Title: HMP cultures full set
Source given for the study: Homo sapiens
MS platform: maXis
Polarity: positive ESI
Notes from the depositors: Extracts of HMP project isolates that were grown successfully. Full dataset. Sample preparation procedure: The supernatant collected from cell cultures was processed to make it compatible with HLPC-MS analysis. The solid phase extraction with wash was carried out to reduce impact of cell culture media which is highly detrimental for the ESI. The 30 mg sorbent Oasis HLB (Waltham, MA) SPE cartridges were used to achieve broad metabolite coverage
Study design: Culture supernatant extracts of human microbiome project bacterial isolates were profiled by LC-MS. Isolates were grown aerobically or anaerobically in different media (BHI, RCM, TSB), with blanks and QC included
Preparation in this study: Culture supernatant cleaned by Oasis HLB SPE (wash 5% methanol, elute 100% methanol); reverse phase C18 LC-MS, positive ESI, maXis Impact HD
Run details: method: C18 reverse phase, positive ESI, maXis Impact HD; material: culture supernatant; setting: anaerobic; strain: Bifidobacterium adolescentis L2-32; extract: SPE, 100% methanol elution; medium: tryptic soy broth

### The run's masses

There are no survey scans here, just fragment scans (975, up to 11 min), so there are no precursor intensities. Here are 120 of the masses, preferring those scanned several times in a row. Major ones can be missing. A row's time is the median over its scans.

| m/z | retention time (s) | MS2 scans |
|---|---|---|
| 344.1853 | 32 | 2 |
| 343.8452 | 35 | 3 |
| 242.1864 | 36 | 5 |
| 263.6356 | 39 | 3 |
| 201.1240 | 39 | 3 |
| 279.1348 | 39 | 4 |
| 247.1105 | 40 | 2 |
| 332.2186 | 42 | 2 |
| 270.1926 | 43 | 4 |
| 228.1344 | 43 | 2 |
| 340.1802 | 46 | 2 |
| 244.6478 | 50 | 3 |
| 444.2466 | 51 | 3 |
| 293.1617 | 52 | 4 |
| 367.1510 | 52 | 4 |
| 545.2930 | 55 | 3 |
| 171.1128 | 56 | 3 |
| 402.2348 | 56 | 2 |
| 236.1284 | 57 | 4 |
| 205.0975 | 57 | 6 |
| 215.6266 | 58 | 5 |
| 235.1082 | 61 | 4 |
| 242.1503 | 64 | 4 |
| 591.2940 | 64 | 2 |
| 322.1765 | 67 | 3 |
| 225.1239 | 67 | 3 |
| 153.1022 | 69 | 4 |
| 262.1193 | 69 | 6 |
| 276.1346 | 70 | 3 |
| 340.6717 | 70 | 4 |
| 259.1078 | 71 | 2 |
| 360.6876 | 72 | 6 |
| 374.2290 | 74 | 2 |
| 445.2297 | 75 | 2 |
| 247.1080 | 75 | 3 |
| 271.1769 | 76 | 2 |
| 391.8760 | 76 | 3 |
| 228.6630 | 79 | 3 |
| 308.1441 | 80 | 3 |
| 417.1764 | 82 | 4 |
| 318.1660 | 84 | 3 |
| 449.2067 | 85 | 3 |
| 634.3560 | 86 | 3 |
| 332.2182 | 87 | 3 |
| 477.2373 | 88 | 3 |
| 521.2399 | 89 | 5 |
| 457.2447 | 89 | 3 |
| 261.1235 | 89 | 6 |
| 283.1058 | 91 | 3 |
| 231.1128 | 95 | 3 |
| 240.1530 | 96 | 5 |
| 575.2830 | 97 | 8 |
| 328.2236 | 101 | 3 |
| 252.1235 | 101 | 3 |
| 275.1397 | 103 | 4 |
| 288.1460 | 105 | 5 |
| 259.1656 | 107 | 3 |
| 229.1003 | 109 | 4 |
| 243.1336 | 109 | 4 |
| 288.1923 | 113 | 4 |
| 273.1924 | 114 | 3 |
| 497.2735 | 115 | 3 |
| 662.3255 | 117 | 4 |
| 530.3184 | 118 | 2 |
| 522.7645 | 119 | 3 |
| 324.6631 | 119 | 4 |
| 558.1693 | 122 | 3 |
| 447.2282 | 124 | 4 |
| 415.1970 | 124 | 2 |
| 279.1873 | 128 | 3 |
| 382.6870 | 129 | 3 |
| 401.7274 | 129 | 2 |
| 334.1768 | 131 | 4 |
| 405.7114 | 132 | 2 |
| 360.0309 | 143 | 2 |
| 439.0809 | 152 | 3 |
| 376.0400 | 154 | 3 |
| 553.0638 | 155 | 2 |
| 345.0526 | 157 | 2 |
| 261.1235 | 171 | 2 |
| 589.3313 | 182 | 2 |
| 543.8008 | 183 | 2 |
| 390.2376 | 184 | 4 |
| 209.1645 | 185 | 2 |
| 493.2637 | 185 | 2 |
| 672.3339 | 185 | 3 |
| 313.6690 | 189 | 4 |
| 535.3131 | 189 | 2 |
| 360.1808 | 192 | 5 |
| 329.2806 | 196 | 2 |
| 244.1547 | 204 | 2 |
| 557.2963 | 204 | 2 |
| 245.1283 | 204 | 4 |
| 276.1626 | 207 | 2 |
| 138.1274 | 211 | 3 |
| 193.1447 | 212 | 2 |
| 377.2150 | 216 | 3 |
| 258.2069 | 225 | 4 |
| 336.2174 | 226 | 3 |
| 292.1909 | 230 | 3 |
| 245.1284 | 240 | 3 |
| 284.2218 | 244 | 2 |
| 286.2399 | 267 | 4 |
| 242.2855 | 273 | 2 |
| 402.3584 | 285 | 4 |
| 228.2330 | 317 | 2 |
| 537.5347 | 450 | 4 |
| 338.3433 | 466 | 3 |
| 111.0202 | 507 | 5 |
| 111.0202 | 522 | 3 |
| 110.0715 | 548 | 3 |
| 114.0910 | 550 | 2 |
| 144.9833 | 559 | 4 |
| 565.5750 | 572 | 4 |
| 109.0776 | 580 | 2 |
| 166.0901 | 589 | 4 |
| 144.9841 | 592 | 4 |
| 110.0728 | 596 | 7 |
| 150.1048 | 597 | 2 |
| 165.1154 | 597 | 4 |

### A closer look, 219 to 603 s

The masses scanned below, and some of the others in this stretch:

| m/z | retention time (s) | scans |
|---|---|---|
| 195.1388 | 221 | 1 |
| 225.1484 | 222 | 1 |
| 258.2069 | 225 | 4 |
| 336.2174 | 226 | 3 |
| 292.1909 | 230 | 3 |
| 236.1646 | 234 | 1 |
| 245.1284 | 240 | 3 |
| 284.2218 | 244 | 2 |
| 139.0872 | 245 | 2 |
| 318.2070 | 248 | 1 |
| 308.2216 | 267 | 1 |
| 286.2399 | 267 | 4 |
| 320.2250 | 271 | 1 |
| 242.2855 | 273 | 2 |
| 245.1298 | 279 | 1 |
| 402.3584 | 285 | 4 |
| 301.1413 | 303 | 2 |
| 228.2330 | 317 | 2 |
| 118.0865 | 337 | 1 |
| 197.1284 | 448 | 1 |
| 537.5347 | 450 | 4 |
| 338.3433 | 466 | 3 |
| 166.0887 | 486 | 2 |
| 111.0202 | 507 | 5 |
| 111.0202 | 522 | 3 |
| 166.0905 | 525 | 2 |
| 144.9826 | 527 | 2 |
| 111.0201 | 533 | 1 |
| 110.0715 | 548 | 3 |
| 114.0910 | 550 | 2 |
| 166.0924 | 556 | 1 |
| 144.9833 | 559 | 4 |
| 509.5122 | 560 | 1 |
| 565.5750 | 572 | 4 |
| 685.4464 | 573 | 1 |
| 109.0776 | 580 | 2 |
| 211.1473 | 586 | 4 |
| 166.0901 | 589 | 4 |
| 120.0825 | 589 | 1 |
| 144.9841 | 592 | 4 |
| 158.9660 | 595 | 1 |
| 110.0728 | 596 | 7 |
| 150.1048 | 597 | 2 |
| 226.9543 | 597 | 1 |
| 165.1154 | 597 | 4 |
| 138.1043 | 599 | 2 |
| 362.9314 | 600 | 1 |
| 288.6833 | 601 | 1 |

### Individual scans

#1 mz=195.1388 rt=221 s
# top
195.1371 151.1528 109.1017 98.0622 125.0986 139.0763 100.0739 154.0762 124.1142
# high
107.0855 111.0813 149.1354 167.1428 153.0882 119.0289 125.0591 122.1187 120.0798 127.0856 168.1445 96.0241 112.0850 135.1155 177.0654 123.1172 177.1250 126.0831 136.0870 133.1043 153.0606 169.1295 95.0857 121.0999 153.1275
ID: Losses from the precursor: CO to 167.1428, C2H2O to 153.1275, C4H8 to 139.0763. Small ions: 139.0763 C8H11O2+, 123.1172 C9H15+, 111.0813 C7H11O+, 109.1017 C8H13+, 107.0855 C8H11+. Formula: undetermined. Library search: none.

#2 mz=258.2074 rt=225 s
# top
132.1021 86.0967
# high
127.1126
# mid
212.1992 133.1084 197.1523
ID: C14H28NO3+; most likely C14H27NO3 as [M+H]+. No structure assigned.
Chance of each structure for C14H27NO3 [M+H]+:
  14% Leu-C8:0, CCCCCCCC(=O)NC(CC(C)C)C(=O)O
  6% 3-methyl-2-(octanoylamino)pentanoic acid, CCCCCCCC(=O)NC(C(=O)O)C(C)CC (in silico)
  80% other

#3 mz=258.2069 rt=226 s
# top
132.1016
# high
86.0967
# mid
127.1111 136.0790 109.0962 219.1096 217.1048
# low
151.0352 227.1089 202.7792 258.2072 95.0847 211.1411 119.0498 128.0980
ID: C14H28NO3+; most likely C14H27NO3 as [M+H]+. No structure assigned. This scan alone may not settle the call.
Chance of each structure for C14H27NO3 [M+H]+:
  32% Leu-C8:0, CCCCCCCC(=O)NC(CC(C)C)C(=O)O
  6% 3-methyl-2-(octanoylamino)pentanoic acid, CCCCCCCC(=O)NC(C(=O)O)C(C)CC (in silico)
  4% 3,3-dimethyl-2-(octanoylamino)butanoic acid, CCCCCCCC(=O)NC(C(=O)O)C(C)(C)C
  58% other

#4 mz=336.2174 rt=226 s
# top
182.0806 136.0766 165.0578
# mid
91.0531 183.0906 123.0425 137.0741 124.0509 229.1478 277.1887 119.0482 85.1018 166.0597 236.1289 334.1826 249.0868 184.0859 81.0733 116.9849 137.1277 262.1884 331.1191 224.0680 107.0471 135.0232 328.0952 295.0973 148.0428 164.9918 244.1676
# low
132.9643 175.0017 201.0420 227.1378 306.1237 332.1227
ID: Marker ions: 136.0766 tyrosine immonium, 91.0531 benzyl/tropylium. [M+H]+ of C19H29NO4. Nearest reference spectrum C10:0 N-Acyl Tyrosine, CCCCCCCCCC(=O)NC(Cc1ccc(O)cc1)C(=O)O; the fit is partial, so an isomer is as likely.

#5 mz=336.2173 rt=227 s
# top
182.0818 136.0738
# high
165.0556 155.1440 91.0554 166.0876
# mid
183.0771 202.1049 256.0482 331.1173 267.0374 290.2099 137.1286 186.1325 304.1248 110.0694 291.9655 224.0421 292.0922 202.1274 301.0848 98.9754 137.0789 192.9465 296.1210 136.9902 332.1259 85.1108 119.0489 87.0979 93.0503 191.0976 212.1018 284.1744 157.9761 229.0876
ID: Losses from the precursor: CH2O2 to 290.2099. Likely C10:0 N-Acyl Tyrosine, CCCCCCCCCC(=O)NC(Cc1ccc(O)cc1)C(=O)O or a close isomer (C19H29NO4, [M+H]+). Class: Carboxylic acids and derivatives.
Chance of each structure for C19H29NO4 [M+H]+:
  41% C10:0 N-Acyl Tyrosine, CCCCCCCCCC(=O)NC(Cc1ccc(O)cc1)C(=O)O
  59% other

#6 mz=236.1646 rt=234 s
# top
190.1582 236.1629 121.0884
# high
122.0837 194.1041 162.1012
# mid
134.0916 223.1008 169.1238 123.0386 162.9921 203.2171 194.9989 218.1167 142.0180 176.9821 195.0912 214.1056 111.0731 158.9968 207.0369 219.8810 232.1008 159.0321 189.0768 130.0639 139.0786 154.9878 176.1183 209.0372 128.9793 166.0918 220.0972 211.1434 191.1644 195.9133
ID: Losses from the precursor: CH2O2 to 190.1582. C14H22NO2+; most likely C14H21NO2 as [M+H]+. No structure assigned.

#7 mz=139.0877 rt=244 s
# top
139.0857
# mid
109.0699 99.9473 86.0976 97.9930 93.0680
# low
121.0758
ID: Tentative composition C7H11N2O+. This scan alone may not settle the call.

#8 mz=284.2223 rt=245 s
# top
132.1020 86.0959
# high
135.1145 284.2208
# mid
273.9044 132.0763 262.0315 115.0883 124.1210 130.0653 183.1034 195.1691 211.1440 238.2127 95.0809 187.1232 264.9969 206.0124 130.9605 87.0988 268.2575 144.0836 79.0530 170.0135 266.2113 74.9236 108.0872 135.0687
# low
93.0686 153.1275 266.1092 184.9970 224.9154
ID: C16H30NO3+; most likely C16H29NO3 as [M+H]+. No structure assigned. This scan alone may not settle the call.

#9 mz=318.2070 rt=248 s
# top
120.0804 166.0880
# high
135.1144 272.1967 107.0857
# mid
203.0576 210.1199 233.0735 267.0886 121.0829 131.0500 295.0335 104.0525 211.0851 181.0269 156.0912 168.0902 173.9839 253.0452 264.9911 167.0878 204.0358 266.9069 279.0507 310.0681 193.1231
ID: Fragments: 120.0804 C8H10N+, 107.0857 C8H11+. Ion formula C19H28NO3+; adduct and structure open. Much of the strong signal is not assigned to this ion.

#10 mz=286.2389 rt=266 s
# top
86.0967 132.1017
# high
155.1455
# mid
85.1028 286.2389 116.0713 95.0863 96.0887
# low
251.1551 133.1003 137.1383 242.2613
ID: Tentatively 2-(decanoylamino)hexanoic acid, CCCCCCCCCC(=O)NC(CCCC)C(=O)O or a related isomer (C16H31NO3, [M+H]+). Class: Carboxylic acids and derivatives.

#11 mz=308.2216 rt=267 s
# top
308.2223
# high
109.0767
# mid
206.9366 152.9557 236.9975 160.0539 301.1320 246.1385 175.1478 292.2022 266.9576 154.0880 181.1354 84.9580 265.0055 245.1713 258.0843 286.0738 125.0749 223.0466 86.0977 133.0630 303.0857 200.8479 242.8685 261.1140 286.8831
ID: Appears at about the same time as scan 10, and the two masses fit one molecule, C16H31NO3, as [M+H]+ there and [M+Na]+ here. Without that clue: Tentative composition C18H30NO3+. This scan alone may not settle the call.

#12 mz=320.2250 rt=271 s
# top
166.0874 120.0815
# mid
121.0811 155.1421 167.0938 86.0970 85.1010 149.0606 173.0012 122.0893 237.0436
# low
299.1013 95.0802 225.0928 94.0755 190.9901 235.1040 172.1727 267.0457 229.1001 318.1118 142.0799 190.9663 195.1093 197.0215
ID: Likely Phe-C10:0, CCCCCCCCCC(=O)NC(Cc1ccccc1)C(=O)O (C19H29NO3, [M+H]+).
Chance of each structure for C19H29NO3 [M+H]+:
  72% Phe-C10:0, CCCCCCCCCC(=O)NC(Cc1ccccc1)C(=O)O
  28% other

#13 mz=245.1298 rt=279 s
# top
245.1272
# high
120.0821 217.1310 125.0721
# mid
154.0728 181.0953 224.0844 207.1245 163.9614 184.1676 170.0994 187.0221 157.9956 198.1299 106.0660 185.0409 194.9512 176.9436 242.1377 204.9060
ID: Ion formula C14H17N2O2+; adduct and structure open. This scan alone may not settle the call.

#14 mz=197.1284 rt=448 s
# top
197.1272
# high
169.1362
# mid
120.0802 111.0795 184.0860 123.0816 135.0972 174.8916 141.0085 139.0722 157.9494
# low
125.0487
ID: Assigned ions: 120.0802 C8H10N+, 111.0795 C7H11O+. Tentative composition C10H17N2O2+.

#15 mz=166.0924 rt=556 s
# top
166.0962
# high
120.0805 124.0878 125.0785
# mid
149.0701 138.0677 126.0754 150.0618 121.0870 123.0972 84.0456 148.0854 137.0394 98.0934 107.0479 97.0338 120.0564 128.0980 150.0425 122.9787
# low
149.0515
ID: Formula: undetermined. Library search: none.

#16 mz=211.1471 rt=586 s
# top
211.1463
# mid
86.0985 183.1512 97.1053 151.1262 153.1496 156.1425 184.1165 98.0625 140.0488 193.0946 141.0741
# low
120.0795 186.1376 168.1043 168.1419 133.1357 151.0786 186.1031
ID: Losses from the precursor: CO to 183.1512, HNCO to 168.1419, C2H4O2 to 151.1262. Formula: undetermined. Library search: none.

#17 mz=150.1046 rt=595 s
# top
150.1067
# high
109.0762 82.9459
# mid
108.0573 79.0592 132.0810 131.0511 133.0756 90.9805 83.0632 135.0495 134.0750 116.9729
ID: Losses from the precursor: C3H6 to 108.0573. Small ions: 109.0762 C6H9N2+. Formula: undetermined. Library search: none.

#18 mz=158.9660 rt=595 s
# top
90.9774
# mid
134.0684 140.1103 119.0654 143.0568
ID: Reads as salt cluster ion. This scan alone may not settle the call.

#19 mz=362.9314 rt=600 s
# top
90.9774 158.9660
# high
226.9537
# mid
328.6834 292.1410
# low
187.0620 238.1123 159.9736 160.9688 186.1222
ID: Probably not a sample metabolite as such: salt cluster ion, C2H9O10SNa6+.

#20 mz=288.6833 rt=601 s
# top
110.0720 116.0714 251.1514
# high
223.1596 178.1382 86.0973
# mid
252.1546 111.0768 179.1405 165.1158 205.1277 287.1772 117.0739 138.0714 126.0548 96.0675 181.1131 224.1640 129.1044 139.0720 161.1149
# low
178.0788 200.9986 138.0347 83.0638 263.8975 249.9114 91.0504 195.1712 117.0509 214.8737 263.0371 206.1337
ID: Small ions: 86.0973 C5H12N+. Often a marker: 86.0973 (leucine or isoleucine immonium); isomers are possible. Formula: undetermined. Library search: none.

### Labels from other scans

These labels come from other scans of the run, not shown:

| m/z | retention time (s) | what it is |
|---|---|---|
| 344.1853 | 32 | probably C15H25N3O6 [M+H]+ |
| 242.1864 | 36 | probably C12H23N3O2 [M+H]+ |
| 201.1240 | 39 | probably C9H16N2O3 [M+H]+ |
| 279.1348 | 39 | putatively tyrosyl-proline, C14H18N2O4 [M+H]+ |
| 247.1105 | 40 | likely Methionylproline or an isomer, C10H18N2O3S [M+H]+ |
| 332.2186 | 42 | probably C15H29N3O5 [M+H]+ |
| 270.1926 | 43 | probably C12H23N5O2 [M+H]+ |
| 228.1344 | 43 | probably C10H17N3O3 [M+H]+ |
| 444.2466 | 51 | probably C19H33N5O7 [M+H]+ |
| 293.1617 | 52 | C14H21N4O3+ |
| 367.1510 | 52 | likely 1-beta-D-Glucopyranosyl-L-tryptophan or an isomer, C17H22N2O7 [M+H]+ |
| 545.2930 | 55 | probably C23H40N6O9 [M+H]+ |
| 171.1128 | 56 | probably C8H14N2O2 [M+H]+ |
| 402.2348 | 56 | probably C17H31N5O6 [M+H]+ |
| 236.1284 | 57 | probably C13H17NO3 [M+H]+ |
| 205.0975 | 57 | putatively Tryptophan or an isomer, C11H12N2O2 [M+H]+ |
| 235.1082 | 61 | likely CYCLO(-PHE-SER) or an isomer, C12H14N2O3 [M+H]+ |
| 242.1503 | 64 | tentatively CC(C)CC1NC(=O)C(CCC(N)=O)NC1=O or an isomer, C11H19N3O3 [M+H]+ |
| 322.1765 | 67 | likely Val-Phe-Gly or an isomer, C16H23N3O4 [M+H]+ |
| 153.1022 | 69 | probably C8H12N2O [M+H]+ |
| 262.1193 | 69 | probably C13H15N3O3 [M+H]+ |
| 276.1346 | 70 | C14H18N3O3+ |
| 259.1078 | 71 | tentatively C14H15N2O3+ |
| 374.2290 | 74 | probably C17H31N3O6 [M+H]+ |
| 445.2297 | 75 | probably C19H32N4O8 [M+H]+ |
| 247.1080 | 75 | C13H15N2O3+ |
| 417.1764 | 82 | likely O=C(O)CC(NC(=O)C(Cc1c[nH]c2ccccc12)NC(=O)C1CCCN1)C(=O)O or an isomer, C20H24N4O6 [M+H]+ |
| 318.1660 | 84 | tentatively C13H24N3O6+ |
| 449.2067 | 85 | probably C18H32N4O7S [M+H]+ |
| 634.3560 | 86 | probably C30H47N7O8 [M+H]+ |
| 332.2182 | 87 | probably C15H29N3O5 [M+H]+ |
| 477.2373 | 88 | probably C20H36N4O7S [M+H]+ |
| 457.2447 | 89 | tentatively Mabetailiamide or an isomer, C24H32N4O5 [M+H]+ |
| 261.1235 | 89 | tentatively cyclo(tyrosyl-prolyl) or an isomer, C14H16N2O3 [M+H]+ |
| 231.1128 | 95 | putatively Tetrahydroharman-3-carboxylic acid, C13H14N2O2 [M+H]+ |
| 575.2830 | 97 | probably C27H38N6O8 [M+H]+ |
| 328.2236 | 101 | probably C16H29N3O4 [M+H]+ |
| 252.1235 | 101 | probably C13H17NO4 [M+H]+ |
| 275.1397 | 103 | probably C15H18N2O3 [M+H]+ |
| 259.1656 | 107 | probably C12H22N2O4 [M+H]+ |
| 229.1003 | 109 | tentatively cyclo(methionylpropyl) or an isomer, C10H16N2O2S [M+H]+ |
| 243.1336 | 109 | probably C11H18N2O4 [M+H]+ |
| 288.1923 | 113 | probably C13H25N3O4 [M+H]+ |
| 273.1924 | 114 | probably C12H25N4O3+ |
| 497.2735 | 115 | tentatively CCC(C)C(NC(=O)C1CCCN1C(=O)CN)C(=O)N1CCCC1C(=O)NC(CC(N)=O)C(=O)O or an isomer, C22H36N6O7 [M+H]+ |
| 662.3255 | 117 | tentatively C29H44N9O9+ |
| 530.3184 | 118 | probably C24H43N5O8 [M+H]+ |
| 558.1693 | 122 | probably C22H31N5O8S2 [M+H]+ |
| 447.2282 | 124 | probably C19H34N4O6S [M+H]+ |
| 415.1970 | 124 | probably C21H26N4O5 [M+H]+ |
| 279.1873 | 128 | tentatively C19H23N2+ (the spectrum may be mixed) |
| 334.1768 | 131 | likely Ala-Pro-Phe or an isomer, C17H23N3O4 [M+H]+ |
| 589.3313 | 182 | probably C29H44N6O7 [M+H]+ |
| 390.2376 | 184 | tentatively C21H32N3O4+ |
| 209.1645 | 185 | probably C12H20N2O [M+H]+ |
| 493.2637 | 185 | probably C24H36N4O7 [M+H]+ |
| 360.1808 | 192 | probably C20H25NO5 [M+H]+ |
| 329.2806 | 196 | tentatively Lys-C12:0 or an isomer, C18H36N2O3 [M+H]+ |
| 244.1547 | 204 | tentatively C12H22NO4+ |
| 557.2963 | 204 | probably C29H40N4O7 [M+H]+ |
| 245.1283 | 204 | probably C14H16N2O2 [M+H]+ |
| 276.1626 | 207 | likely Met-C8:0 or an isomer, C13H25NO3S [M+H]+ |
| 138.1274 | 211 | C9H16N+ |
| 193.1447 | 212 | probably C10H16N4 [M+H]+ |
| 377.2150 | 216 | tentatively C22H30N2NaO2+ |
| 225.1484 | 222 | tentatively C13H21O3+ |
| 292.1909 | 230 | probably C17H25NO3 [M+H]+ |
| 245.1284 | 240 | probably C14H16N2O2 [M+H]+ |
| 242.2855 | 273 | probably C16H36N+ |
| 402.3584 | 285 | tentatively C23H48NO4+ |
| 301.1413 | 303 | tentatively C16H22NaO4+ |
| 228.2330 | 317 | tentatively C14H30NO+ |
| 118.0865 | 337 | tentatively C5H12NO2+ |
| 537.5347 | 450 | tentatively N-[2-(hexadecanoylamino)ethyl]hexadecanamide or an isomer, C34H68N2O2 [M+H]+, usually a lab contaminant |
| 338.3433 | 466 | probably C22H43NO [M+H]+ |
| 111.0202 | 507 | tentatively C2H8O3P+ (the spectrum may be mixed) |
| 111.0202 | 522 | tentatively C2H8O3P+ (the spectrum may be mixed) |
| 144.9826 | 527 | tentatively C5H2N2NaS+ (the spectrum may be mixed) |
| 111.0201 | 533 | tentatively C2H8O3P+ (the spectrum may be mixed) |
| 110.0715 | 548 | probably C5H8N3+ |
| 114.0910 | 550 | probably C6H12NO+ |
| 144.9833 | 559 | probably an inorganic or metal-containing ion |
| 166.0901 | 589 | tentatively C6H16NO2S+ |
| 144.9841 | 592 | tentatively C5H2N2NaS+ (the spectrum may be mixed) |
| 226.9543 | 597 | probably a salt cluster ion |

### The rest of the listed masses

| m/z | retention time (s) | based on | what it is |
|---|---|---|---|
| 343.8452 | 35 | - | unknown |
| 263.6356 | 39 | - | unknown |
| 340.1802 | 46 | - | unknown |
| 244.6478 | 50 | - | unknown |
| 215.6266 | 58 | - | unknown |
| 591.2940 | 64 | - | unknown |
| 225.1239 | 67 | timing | probably [M+H-NH3]+ of the molecule that gives 242.1503 (tentatively CC(C)CC1NC(=O)C(CCC(N)=O)NC1=O or an isomer) |
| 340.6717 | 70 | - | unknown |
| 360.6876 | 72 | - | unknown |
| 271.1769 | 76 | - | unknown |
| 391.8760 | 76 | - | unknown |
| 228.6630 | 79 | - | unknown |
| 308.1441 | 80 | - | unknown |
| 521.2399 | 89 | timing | probably [2M+H]+ of the molecule that gives 261.1235 (tentatively cyclo(tyrosyl-prolyl) or an isomer) |
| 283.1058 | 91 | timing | probably [M+Na]+ of the molecule that gives 261.1235 (tentatively cyclo(tyrosyl-prolyl) or an isomer) |
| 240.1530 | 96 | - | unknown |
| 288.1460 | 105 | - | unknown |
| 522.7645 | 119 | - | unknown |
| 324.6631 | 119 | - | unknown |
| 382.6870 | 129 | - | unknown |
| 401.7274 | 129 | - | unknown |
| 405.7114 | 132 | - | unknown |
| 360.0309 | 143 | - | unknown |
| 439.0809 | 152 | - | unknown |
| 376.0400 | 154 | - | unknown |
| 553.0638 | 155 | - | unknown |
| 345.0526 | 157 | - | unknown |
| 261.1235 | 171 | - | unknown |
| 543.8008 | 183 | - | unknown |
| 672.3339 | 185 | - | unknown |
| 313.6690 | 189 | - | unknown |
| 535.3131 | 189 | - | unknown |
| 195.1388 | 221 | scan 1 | unknown |
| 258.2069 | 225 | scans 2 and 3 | probably C14H27NO3 [M+H]+ |
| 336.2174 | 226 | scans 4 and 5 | likely C10:0 N-Acyl Tyrosine or an isomer, C19H29NO4 [M+H]+ |
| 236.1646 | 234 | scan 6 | probably C14H21NO2 [M+H]+ |
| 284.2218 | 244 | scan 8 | probably C16H29NO3 [M+H]+ |
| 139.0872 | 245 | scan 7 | tentatively C7H11N2O+ |
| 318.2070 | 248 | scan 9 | probably C19H28NO3+ (the spectrum may be mixed) |
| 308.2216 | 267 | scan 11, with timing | tentatively C18H30NO3+, though it may just be [M+Na]+ of the molecule that gives 286.2399 (tentatively 2-(decanoylamino)hexanoic acid or an isomer) |
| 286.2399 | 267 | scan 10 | tentatively 2-(decanoylamino)hexanoic acid or an isomer, C16H31NO3 [M+H]+ |
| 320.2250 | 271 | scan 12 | likely Phe-C10:0, C19H29NO3 [M+H]+ |
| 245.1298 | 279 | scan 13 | probably C14H17N2O2+ |
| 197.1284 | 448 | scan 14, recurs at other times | tentatively C10H17N2O2+ (perhaps background, or a peak's tail) |
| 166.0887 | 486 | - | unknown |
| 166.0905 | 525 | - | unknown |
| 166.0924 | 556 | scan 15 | unknown |
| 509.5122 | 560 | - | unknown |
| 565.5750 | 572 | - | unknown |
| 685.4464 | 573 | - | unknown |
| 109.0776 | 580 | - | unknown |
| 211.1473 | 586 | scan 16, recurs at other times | unknown (perhaps background, or a peak's tail) |
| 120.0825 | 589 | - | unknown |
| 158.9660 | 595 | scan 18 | probably a salt cluster ion |
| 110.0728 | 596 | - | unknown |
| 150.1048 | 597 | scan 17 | unknown |
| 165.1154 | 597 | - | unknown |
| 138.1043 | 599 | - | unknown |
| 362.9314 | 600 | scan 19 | probably a salt cluster ion |
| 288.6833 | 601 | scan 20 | unknown |

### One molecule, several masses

- At 64 s, 2 masses probably come from one molecule, tentatively CC(C)CC1NC(=O)C(CCC(N)=O)NC1=O or an isomer (C11H19N3O3): 242.1503 [M+H]+ and 225.1239 [M+H-NH3]+.
- At 89 s, 3 masses probably come from one molecule, tentatively cyclo(tyrosyl-prolyl) or an isomer (C14H16N2O3): 261.1235 [M+H]+, 283.1058 [M+Na]+ and 521.2399 [2M+H]+.